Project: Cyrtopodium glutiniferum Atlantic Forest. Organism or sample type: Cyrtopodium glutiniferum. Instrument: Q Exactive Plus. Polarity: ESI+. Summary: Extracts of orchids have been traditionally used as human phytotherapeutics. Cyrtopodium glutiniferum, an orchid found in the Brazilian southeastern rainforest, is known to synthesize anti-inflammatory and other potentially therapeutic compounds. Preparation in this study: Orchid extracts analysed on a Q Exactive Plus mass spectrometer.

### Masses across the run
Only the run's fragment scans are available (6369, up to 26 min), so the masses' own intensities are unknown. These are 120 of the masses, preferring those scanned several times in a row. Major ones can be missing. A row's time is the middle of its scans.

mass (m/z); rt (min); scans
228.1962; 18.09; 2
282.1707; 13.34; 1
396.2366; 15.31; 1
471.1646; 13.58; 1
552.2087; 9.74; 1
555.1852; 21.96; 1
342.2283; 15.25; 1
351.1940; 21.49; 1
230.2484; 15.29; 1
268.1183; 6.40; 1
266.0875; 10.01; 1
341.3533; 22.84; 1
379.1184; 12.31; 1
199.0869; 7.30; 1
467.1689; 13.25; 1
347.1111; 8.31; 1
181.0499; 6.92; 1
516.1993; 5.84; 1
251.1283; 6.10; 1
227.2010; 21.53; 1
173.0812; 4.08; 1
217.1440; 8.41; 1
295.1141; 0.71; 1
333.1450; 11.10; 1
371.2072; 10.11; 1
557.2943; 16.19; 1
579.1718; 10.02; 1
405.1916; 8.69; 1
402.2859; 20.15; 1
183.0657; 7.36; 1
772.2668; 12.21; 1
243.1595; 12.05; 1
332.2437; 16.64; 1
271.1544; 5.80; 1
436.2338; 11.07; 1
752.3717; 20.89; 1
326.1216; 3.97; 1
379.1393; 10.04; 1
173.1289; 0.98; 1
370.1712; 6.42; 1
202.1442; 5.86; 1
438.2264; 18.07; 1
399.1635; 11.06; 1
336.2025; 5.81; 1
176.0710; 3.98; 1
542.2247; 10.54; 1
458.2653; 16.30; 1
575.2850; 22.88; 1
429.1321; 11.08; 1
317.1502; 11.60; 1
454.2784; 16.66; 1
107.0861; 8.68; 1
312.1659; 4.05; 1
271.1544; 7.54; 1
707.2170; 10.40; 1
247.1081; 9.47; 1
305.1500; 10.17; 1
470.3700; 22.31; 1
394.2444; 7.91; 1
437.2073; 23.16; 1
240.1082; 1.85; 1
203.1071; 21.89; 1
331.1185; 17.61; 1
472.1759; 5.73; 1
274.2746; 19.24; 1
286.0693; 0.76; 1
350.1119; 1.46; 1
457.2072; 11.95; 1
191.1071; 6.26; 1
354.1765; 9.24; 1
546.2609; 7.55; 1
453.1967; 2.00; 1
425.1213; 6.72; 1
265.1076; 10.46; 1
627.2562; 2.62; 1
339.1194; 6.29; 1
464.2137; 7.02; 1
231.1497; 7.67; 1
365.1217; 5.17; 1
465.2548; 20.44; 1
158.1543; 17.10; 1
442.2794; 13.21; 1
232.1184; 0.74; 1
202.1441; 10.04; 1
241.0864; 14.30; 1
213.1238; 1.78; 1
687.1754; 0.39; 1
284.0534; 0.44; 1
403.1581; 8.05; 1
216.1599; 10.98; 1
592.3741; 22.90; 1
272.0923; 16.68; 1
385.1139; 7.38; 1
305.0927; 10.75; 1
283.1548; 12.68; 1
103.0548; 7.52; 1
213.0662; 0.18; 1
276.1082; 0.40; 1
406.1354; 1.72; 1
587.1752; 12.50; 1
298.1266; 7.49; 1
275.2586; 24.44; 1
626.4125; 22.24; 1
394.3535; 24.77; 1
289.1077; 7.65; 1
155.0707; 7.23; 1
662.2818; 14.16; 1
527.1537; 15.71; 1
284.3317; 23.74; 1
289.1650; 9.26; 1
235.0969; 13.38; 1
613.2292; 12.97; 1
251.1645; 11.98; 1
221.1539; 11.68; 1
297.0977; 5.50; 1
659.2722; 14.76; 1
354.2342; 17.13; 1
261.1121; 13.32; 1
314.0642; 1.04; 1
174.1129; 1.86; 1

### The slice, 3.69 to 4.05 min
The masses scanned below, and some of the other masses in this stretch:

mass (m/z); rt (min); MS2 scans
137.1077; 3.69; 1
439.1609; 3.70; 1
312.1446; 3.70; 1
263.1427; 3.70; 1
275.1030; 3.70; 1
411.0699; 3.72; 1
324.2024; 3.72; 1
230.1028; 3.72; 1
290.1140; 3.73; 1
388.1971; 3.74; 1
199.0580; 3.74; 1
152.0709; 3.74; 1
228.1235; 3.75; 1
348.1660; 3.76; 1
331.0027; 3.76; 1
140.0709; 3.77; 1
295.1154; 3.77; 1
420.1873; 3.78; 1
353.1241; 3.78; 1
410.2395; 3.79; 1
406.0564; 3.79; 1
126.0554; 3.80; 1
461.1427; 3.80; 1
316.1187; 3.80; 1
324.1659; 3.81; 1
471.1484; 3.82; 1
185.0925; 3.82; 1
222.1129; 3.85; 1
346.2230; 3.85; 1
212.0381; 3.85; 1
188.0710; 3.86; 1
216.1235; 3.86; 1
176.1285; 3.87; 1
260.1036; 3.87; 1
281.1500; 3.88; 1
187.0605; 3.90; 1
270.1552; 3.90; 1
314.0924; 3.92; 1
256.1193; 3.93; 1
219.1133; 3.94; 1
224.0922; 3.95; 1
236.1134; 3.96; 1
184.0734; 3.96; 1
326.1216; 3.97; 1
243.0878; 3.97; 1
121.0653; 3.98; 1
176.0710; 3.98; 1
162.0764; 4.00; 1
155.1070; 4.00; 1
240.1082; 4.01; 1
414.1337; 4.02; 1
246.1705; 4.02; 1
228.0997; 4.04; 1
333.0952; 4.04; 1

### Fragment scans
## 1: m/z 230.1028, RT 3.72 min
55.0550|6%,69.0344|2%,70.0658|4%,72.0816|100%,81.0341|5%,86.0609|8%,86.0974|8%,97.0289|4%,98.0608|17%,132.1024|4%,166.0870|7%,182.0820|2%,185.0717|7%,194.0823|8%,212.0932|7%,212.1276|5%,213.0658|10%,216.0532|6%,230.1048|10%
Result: The ion is C10H16NO5+. (p = 0.98).
Fragment ions:
- 55.0550 C4H7+
- 70.0658 C4H8N+
- 72.0816 C4H10N+
- 81.0341 C5H5O+
- 86.0609 C4H8NO+
- 86.0974 C5H12N+
- 98.0608 C5H8NO+
- 132.1024 C6H14NO2+ loss of C4H2O3
- 166.0870 C9H12NO2+ loss of CH2O2 + H2O
- 194.0823 C10H12NO3+ loss of 2 H2O
- 212.0932 C10H14NO4+ loss of H2O
- 230.1048 C10H16NO5+ (precursor)

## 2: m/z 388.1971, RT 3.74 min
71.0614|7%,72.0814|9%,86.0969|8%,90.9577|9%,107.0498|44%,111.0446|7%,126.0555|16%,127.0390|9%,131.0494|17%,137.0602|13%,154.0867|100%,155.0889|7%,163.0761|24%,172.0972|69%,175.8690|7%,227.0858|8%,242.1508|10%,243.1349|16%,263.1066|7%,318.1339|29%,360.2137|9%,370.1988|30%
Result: Best ion formula, uncertain: C18H30NO8+. (p = 0.58).
Fragment ions:
- 72.0814 C4H10N+
- 86.0969 C5H12N+
- 107.0498 C7H7O+
- 111.0446 C6H7O2+
- 126.0555 C6H8NO2+
- 127.0390 C6H7O3+
- 131.0494 C9H7O+
- 137.0602 C8H9O2+
- 154.0867 C8H12NO2+
- 163.0761 C10H11O2+
- 172.0972 C8H14NO3+

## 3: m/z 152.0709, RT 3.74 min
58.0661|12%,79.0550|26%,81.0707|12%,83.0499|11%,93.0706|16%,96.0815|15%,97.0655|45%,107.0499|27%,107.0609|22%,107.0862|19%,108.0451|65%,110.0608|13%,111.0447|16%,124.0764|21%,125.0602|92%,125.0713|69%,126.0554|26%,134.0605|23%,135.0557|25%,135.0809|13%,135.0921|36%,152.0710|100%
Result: The ion is C8H10NO2+. (p = 0.99).
Fragment ions:
- 79.0550 C6H7+ loss of C2H3NO2
- 81.0707 C6H9+ loss of C2HNO2
- 83.0499 C5H7O+ loss of C3H3NO
- 93.0706 C7H9+ loss of CHNO2
- 96.0815 C6H10N+ loss of C2O2
- 97.0655 C6H9O+ loss of C2HNO
- 107.0499 C7H7O+ loss of CH3NO
- 108.0451 C6H6NO+ loss of C2H4O
- 110.0608 C6H8NO+ loss of C2H2O
- 111.0447 C6H7O2+ loss of C2H3N
- 124.0764 C7H10NO+ loss of CO
- 125.0602 C7H9O2+ loss of HCN
- 126.0554 C6H8NO2+ loss of C2H2
- 134.0605 C8H8NO+ loss of H2O
- 152.0710 C8H10NO2+ (precursor)

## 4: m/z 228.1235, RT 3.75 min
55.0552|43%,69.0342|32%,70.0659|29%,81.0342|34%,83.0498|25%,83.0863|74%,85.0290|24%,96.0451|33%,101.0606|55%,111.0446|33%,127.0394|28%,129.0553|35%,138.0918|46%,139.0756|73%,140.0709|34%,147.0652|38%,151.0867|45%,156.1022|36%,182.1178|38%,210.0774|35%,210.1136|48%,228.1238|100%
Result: The ion is C11H18NO4+. (p = 1.00).
Fragment ions:
- 55.0552 C4H7+
- 69.0342 C4H5O+
- 70.0659 C4H8N+
- 81.0342 C5H5O+
- 83.0498 C5H7O+
- 83.0863 C6H11+
- 85.0290 C4H5O2+
- 96.0451 C5H6NO+
- 101.0606 C5H9O2+
- 111.0446 C6H7O2+
- 127.0394 C6H7O3+
- 129.0553 C6H9O3+ loss of C5H9NO
- 138.0918 C8H12NO+ loss of C3H6O3
- 139.0756 C8H11O2+ loss of C3H7NO2
- 140.0709 C7H10NO2+ loss of C4H8O2
- 147.0652 C6H11O4+ loss of C5H7N
- 156.1022 C8H14NO2+ loss of C3H4O2
- 182.1178 C10H16NO2+ loss of CH2O2
- 210.1136 C11H16NO3+ loss of H2O
- 228.1238 C11H18NO4+ (precursor)

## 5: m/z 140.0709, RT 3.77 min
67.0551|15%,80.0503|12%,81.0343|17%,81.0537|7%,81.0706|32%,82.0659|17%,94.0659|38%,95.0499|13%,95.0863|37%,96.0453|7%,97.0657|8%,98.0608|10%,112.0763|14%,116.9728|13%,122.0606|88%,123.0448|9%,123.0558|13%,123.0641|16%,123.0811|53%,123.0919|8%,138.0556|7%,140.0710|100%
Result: The ion is C7H10NO2+. (p = 0.99).
Fragment ions:
- 67.0551 C5H7+ loss of C2H3NO2
- 80.0503 C5H6N+ loss of C2H4O2
- 81.0343 C5H5O+ loss of C2H5NO
- 81.0706 C6H9+ loss of CHNO2
- 82.0659 C5H8N+ loss of C2H2O2
- 94.0659 C6H8N+ loss of CH2O2
- 95.0499 C6H7O+ loss of CH3NO
- 96.0453 C5H6NO+ loss of C2H4O
- 97.0657 C6H9O+ loss of HNCO
- 98.0608 C5H8NO+ loss of C2H2O
- 112.0763 C6H10NO+ loss of CO
- 122.0606 C7H8NO+ loss of H2O
- 123.0448 C7H7O2+ loss of NH3
- 140.0710 C7H10NO2+ (precursor)

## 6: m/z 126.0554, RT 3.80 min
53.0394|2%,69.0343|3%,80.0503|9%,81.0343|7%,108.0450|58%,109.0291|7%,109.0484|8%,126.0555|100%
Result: The ion is C6H8NO2+. (p = 1.00). Likely class: Phenols.
Fragment ions:
- 53.0394 C4H5+ loss of C2H3NO2
- 69.0343 C4H5O+ loss of C2H3NO
- 80.0503 C5H6N+ loss of CH2O2
- 81.0343 C5H5O+ loss of CH3NO
- 108.0450 C6H6NO+ loss of H2O
- 109.0291 C6H5O2+ loss of NH3
- 126.0555 C6H8NO2+ (precursor)

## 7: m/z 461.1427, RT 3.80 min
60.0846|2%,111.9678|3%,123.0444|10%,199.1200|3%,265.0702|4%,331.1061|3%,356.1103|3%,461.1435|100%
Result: Best ion formula, uncertain: C21H26NaO10+. (p = 0.52).
Fragment ions:
- 123.0444 C7H7O2+
- 265.0702 C11H14NaO6+
- 356.1103 C14H21NaO9+•
- 461.1435 C21H26NaO10+ (precursor)

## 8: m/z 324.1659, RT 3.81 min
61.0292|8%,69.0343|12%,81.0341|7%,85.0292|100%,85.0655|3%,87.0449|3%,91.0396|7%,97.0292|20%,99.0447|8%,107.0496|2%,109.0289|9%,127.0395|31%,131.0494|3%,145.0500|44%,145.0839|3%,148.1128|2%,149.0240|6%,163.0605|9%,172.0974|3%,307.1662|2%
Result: C13H26NO8+; most likely C13H22O8 as [M+NH4]+. No structure assigned. (p = 0.93).
Fragment ions:
- 61.0292 C2H5O2+
- 69.0343 C4H5O+
- 81.0341 C5H5O+
- 85.0292 C4H5O2+
- 91.0396 C3H7O3+
- 97.0292 C5H5O2+
- 99.0447 C5H7O2+
- 109.0289 C6H5O2+
- 127.0395 C6H7O3+
- 145.0500 C6H9O4+
- 149.0240 C8H5O3+
- 163.0605 C6H11O5+

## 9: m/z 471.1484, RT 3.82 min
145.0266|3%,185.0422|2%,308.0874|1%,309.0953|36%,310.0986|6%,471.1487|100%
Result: C19H28NaO12+; most likely C19H28O12 as [M+Na]+. No structure assigned. (p = 1.00). Likely class: Organooxygen compounds.
Fragment ions:
- 145.0266 C7H6NaO2+
- 185.0422 C6H10NaO5+
- 309.0953 C13H18NaO7+
- 471.1487 C19H28NaO12+ (precursor)

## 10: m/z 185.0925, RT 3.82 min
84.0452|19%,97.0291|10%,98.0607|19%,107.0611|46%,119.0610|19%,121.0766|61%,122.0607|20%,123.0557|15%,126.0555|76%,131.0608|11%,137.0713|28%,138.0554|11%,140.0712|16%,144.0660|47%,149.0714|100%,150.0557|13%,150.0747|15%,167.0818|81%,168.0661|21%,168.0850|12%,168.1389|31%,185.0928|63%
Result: The ion is C8H13N2O3+. (p = 0.99).
Fragment ions:
- 84.0452 C4H6NO+
- 97.0291 C5H5O2+ loss of C3H8N2O
- 98.0607 C5H8NO+ loss of C3H5NO2
- 107.0611 C6H7N2+ loss of C2H6O3
- 119.0610 C7H7N2+
- 121.0766 C7H9N2+ loss of CH2O2 + H2O
- 122.0607 C7H8NO+ loss of CH5NO2
- 123.0557 C6H7N2O+ loss of C2H6O2
- 126.0555 C6H8NO2+ loss of C2H5NO
- 131.0608 C8H7N2+ loss of 3 H2O
- 137.0713 C7H9N2O+ loss of CH4O2
- 138.0554 C7H8NO2+ loss of CH5NO
- 140.0712 C7H10NO2+ loss of CH3NO
- 144.0660 C6H10NO3+ loss of C2H3N
- 149.0714 C8H9N2O+ loss of 2 H2O
- 150.0557 C8H8NO2+ loss of H2O + NH3
- 167.0818 C8H11N2O2+ loss of H2O
- 168.0661 C8H10NO3+ loss of NH3
- 185.0928 C8H13N2O3+ (precursor)

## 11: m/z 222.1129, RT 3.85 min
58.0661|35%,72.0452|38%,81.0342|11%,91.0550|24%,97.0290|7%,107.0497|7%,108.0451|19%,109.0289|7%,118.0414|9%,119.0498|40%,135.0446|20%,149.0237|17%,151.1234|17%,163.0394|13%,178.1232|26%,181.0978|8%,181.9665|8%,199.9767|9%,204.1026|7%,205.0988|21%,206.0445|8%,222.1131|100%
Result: The ion is C12H16NO3+. (p = 0.95).
Fragment ions:
- 58.0661 C3H8N+
- 72.0452 C3H6NO+
- 81.0342 C5H5O+
- 91.0550 C7H7+
- 97.0290 C5H5O2+
- 107.0497 C7H7O+
- 108.0451 C6H6NO+
- 109.0289 C6H5O2+
- 118.0414 C8H6O+•
- 119.0498 C8H7O+
- 135.0446 C8H7O2+ loss of C4H9NO
- 149.0237 C8H5O3+ loss of C4H11N
- 163.0394 C9H7O3+ loss of C3H9N
- 178.1232 C11H16NO+ loss of CO2
- 204.1026 C12H14NO2+ loss of H2O
- 222.1131 C12H16NO3+ (precursor)

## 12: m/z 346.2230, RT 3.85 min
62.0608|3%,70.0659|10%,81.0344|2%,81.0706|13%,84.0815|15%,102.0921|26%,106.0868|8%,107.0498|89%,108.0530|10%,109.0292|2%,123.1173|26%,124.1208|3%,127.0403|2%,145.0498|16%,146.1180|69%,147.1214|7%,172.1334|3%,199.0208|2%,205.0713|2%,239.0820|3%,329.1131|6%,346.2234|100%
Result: Best ion formula, uncertain: C17H32NO6+. This spectrum alone may not be enough to confirm it. (p = 0.70).
Chance of each structure for C17H31NO6 [M+H]+:
- 10% CC1(C)CC(O)CC(C)(C)N1CCOC(=O)CCC(=O)OCCO (in silico)
- 8% COC(=O)CC(OCCN1C(C)(C)CC(O)CC1(C)C)C(=O)OC
- 82% not listed
Fragment ions:
- 70.0659 C4H8N+
- 81.0706 C6H9+
- 84.0815 C5H10N+
- 102.0921 C5H12NO+
- 106.0868 C4H12NO2+
- 107.0498 C7H7O+
- 123.1173 C9H15+
- 145.0498 C6H9O4+
- 146.1180 C7H16NO2+
- 346.2234 C17H32NO6+ (precursor)

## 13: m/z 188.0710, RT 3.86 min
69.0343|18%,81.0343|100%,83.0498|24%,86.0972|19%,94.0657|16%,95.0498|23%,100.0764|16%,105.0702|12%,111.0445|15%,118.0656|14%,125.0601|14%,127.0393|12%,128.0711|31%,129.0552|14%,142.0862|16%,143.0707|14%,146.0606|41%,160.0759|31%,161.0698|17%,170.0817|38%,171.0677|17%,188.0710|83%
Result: The ion is C11H10NO2+. (p = 0.98).
Fragment ions:
- 69.0343 C4H5O+
- 81.0343 C5H5O+
- 83.0498 C5H7O+
- 95.0498 C6H7O+ loss of C5H3NO
- 105.0702 C8H9+ loss of C3HNO2
- 111.0445 C6H7O2+ loss of C5H3N
- 118.0656 C8H8N+ loss of C3H2O2
- 146.0606 C9H8NO+ loss of C2H2O
- 160.0759 C10H10NO+ loss of CO
- 188.0710 C11H10NO2+ (precursor)

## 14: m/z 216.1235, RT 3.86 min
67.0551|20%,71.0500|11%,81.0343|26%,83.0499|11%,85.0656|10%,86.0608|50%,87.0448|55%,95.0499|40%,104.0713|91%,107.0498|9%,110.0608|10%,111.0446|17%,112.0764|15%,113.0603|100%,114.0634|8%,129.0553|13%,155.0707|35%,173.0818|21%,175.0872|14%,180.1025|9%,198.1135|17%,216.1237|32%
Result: C10H18NO4+; most likely C10H17NO4 as [M+H]+. No structure assigned. (p = 0.99).
Fragment ions:
- 67.0551 C5H7+
- 71.0500 C4H7O+
- 81.0343 C5H5O+
- 83.0499 C5H7O+
- 85.0656 C5H9O+
- 86.0608 C4H8NO+
- 87.0448 C4H7O2+
- 95.0499 C6H7O+
- 104.0713 C4H10NO2+
- 107.0498 C7H7O+
- 110.0608 C6H8NO+
- 111.0446 C6H7O2+
- 112.0764 C6H10NO+
- 113.0603 C6H9O2+
- 129.0553 C6H9O3+ loss of C4H9NO
- 155.0707 C8H11O3+ loss of C2H7NO
- 173.0818 C8H13O4+ loss of C2H5N
- 180.1025 C10H14NO2+ loss of 2 H2O
- 198.1135 C10H16NO3+ loss of H2O
- 216.1237 C10H18NO4+ (precursor)

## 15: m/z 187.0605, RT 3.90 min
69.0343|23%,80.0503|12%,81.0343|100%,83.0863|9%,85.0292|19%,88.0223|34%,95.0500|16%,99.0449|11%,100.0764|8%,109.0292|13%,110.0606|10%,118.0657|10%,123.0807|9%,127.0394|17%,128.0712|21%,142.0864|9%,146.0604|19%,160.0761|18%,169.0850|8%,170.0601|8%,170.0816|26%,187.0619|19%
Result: The ion is C8H11O5+. (p = 0.94).
Chance of each structure for C8H12O6 [M+H-H2O]+:
- 13% CC(=O)OC1C(O)C2COC(O2)C1O
- 12% CC(=O)OC1C2OCC(O2)C(O)C1O
- 75% not listed
Fragment ions:
- 69.0343 C4H5O+
- 81.0343 C5H5O+
- 85.0292 C4H5O2+
- 95.0500 C6H7O+ loss of C2H4O4
- 99.0449 C5H7O2+ loss of C3H4O3
- 109.0292 C6H5O2+ loss of C2H6O3
- 127.0394 C6H7O3+ loss of C2H4O2
- 187.0619 C8H11O5+ (precursor)

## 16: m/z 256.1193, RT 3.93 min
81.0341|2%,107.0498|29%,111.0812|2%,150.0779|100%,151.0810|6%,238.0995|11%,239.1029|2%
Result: By mass alone: 150.0779 C6H8N5+, 107.0498 C7H7O+.

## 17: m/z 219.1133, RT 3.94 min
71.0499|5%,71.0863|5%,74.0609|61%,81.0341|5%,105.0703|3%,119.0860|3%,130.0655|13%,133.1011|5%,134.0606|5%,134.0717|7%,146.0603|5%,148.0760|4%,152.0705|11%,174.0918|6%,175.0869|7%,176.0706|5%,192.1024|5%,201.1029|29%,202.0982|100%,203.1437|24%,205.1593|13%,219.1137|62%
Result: Best ion formula, uncertain: C12H15N2O2+. A better scan would help confirm this.

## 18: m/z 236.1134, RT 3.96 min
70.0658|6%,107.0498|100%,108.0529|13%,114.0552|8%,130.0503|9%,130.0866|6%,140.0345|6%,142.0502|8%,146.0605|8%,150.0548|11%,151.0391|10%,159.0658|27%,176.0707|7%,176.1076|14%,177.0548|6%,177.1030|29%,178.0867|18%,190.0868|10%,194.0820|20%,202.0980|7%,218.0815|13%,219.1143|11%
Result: Best ion formula, uncertain: C9H18NO6+. This spectrum alone may not be enough to confirm it. (p = 0.78).
Chance of each structure for C9H14O6 [M+NH4]+:
- 47% triacetin, CC(=O)OCC(COC(C)=O)OC(C)=O
- 53% not listed
Fragment ions:
- 107.0498 C7H7O+
- 150.0548 C8H8NO2+
- 151.0391 C8H7O3+
- 159.0658 C7H11O4+ loss of C2H7NO2

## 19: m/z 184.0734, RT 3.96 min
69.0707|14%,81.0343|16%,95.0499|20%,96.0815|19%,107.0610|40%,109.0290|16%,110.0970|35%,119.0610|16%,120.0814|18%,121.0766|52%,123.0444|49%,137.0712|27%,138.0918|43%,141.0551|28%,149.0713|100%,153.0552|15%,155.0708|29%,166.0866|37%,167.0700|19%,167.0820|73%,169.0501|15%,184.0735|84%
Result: By mass alone: 169.0501 C8H9O4+, 155.0708 C8H11O3+, 153.0552 C8H9O3+, 141.0551 C7H9O3+, 137.0712 C7H9N2O+, 123.0444 C7H7O2+, 121.0766 C7H9N2+, 120.0814 C8H10N+, 119.0610 C7H7N2+, 109.0290 C6H5O2+, 107.0610 C6H7N2+, 96.0815 C6H10N+, 95.0499 C6H7O+, 81.0343 C5H5O+, 69.0707 C5H9+. Often a marker: 120.0814 (phenylalanine immonium); isomers are possible.

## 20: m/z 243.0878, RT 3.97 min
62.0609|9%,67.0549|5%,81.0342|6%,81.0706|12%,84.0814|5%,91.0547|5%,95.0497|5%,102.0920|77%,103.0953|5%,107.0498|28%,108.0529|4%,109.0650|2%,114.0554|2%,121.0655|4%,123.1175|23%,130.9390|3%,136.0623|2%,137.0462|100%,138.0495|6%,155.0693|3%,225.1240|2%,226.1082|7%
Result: By mass alone: 137.0462 C5H5N4O+, 107.0498 C7H7O+, 91.0547 C7H7+, 84.0814 C5H10N+, 81.0706 C6H9+, 81.0342 C5H5O+.

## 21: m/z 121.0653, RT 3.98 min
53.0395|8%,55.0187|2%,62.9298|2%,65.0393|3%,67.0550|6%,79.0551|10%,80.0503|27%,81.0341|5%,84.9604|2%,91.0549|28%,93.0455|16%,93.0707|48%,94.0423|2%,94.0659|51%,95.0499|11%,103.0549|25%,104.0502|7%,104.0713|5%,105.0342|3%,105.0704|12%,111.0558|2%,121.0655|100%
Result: The ion is C8H9O+. (p = 1.00).
Fragment ions:
- 53.0395 C4H5+ loss of C4H4O
- 55.0187 C3H3O+ loss of C5H6
- 65.0393 C5H5+ loss of C3H4O
- 67.0550 C5H7+ loss of C3H2O
- 79.0551 C6H7+ loss of C2H2O
- 81.0341 C5H5O+ loss of C3H4
- 91.0549 C7H7+ loss of CH2O
- 93.0707 C7H9+ loss of CO
- 95.0499 C6H7O+ loss of C2H2
- 103.0549 C8H7+ loss of H2O
- 105.0342 C7H5O+ loss of CH4
- 121.0655 C8H9O+ (precursor)

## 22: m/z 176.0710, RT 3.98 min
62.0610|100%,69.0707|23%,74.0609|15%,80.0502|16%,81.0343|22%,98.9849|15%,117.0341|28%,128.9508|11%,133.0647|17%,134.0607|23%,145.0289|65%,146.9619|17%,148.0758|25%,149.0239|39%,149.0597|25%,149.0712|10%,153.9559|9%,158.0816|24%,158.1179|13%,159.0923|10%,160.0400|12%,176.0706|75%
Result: The ion is C10H10NO2+.

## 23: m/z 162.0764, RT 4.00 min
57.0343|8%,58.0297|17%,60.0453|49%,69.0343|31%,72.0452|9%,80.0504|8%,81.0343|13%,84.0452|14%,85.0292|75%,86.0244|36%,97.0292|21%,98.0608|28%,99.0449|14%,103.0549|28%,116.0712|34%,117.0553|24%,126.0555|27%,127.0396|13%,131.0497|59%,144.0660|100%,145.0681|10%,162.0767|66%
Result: The ion is C6H12NO4+. (p = 1.00).
Chance of each structure:
- 11% 2-amino-3,4,5,6-tetrahydroxyhexanal, NC(C=O)C(O)C(O)C(O)CO as [M+H-H2O]+
- 5% Glucosamine, NC1C(O)OC(CO)C(O)C1O as [M+H-H2O]+
- 3% 3-amino-2,3-dideoxy-scyllo-inosose, NC1CC(=O)C(O)C(O)C1O as [M+H]+
- 81% not listed
Fragment ions:
- 57.0343 C3H5O+
- 58.0297 C2H4NO+
- 60.0453 C2H6NO+
- 69.0343 C4H5O+ loss of C2H7NO3
- 72.0452 C3H6NO+ loss of C3H6O3
- 80.0504 C5H6N+
- 81.0343 C5H5O+
- 84.0452 C4H6NO+ loss of C2H6O3
- 85.0292 C4H5O2+ loss of C2H7NO2
- 86.0244 C3H4NO2+ loss of C3H8O2
- 97.0292 C5H5O2+
- 98.0608 C5H8NO+ loss of CH2O2 + H2O
- 99.0449 C5H7O2+ loss of CH5NO2
- 116.0712 C5H10NO2+ loss of CH2O2
- 117.0553 C5H9O3+ loss of CH3NO
- 126.0555 C6H8NO2+ loss of 2 H2O
- 127.0396 C6H7O3+ loss of H2O + NH3
- 144.0660 C6H10NO3+ loss of H2O
- 162.0767 C6H12NO4+ (precursor)

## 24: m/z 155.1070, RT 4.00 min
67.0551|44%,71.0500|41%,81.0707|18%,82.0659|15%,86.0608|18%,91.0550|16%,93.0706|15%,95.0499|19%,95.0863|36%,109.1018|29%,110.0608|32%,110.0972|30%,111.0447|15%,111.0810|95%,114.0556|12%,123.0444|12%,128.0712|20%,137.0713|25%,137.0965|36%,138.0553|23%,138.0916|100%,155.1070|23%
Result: C9H15O2+; most likely C9H14O2 as [M+H]+. No structure assigned. (p = 0.85).
Fragment ions:
- 67.0551 C5H7+ loss of C4H8O2
- 71.0500 C4H7O+ loss of C5H8O
- 81.0707 C6H9+ loss of C3H6O2
- 91.0550 C7H7+
- 93.0706 C7H9+ loss of C2H6O2
- 95.0499 C6H7O+ loss of C3H8O
- 95.0863 C7H11+ loss of C2H4O2
- 109.1018 C8H13+ loss of CH2O2
- 111.0447 C6H7O2+ loss of C3H8
- 111.0810 C7H11O+ loss of C2H4O
- 137.0965 C9H13O+ loss of H2O
- 155.1070 C9H15O2+ (precursor)

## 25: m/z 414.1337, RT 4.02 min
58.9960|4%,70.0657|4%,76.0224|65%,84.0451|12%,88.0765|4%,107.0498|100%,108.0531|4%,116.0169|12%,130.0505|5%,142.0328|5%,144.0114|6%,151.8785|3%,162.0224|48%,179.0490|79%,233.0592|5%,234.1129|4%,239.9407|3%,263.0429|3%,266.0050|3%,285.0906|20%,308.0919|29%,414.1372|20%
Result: Level 2: S-(4-Hydroxybenzyl)glutathione | C17H23N3O7S | [M+H]+ | NC(CCC(=O)NC(CSCc1ccc(O)cc1)C(=O)NCC(=O)O)C(=O)O Alternative with the same formula: C=CC=CC=CC(=O)NC(CCC(=O)NC(CS)C(=O)NCC(=O)O)C(=O)O.
Fragment ions:
- 58.9960 C2H3S+
- 76.0224 C2H6NS+
- 84.0451 C4H6NO+
- 107.0498 C7H7O+
- 116.0169 C4H6NOS+
- 130.0505 C5H8NO3+
- 142.0328 C6H8NOS+
- 144.0114 C5H6NO2S+
- 162.0224 C5H8NO3S+
- 179.0490 C5H11N2O3S+
- 308.0919 C10H18N3O6S+
- 414.1372 C17H24N3O7S+ (precursor)

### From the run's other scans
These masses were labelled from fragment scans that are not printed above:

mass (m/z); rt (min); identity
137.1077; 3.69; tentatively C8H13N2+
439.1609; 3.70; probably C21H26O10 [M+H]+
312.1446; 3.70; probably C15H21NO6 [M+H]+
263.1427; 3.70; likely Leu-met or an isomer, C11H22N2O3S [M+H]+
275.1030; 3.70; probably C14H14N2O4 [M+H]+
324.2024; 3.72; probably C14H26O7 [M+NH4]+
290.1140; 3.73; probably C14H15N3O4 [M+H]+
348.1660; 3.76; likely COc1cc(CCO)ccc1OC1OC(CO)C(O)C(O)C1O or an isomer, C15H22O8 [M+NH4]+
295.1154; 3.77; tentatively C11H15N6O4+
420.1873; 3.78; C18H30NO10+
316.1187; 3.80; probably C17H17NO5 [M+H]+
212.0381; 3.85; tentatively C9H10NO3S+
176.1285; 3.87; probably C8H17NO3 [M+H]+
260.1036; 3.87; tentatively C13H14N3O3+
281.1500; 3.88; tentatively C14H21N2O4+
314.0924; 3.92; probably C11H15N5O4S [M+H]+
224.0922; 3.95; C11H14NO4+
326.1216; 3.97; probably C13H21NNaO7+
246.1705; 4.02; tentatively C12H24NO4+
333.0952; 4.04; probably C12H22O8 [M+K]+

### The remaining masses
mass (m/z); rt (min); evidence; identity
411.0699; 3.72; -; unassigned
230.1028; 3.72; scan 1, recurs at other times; C10H16NO5+ (perhaps background, or a peak's tail)
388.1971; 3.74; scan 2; tentatively C18H30NO8+
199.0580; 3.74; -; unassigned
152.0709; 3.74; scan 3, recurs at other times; C8H10NO2+ (perhaps background, or a peak's tail)
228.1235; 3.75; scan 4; C11H18NO4+
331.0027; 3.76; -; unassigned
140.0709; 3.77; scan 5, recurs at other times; C7H10NO2+ (perhaps background, or a peak's tail)
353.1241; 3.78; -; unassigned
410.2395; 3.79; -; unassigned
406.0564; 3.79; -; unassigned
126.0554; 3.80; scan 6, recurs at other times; C6H8NO2+ (perhaps background, or a peak's tail)
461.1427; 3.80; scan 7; tentatively C21H26NaO10+
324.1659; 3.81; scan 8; probably C13H22O8 [M+NH4]+
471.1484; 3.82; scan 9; probably C19H28O12 [M+Na]+
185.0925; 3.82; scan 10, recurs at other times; C8H13N2O3+ (perhaps background, or a peak's tail)
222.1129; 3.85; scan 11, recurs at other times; C12H16NO3+ (perhaps background, or a peak's tail)
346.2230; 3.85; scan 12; tentatively C17H32NO6+
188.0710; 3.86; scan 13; C11H10NO2+
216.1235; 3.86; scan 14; probably C10H17NO4 [M+H]+
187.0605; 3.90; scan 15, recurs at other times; C8H11O5+ (perhaps background, or a peak's tail)
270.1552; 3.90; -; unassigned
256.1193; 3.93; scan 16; unassigned
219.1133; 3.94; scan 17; tentatively C12H15N2O2+
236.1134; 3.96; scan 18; tentatively C9H18NO6+
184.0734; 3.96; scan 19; unassigned
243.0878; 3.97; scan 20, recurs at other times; unassigned (perhaps background, or a peak's tail)
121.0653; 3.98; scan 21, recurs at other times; C8H9O+ (perhaps background, or a peak's tail)
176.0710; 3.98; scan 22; probably C10H10NO2+
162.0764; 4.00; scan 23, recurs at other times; C6H12NO4+ (perhaps background, or a peak's tail)
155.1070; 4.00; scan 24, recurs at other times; probably C9H14O2 [M+H]+ (perhaps background, or a peak's tail)
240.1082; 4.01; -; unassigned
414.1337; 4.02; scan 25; putatively S-(4-Hydroxybenzyl)glutathione or an isomer, C17H23N3O7S [M+H]+
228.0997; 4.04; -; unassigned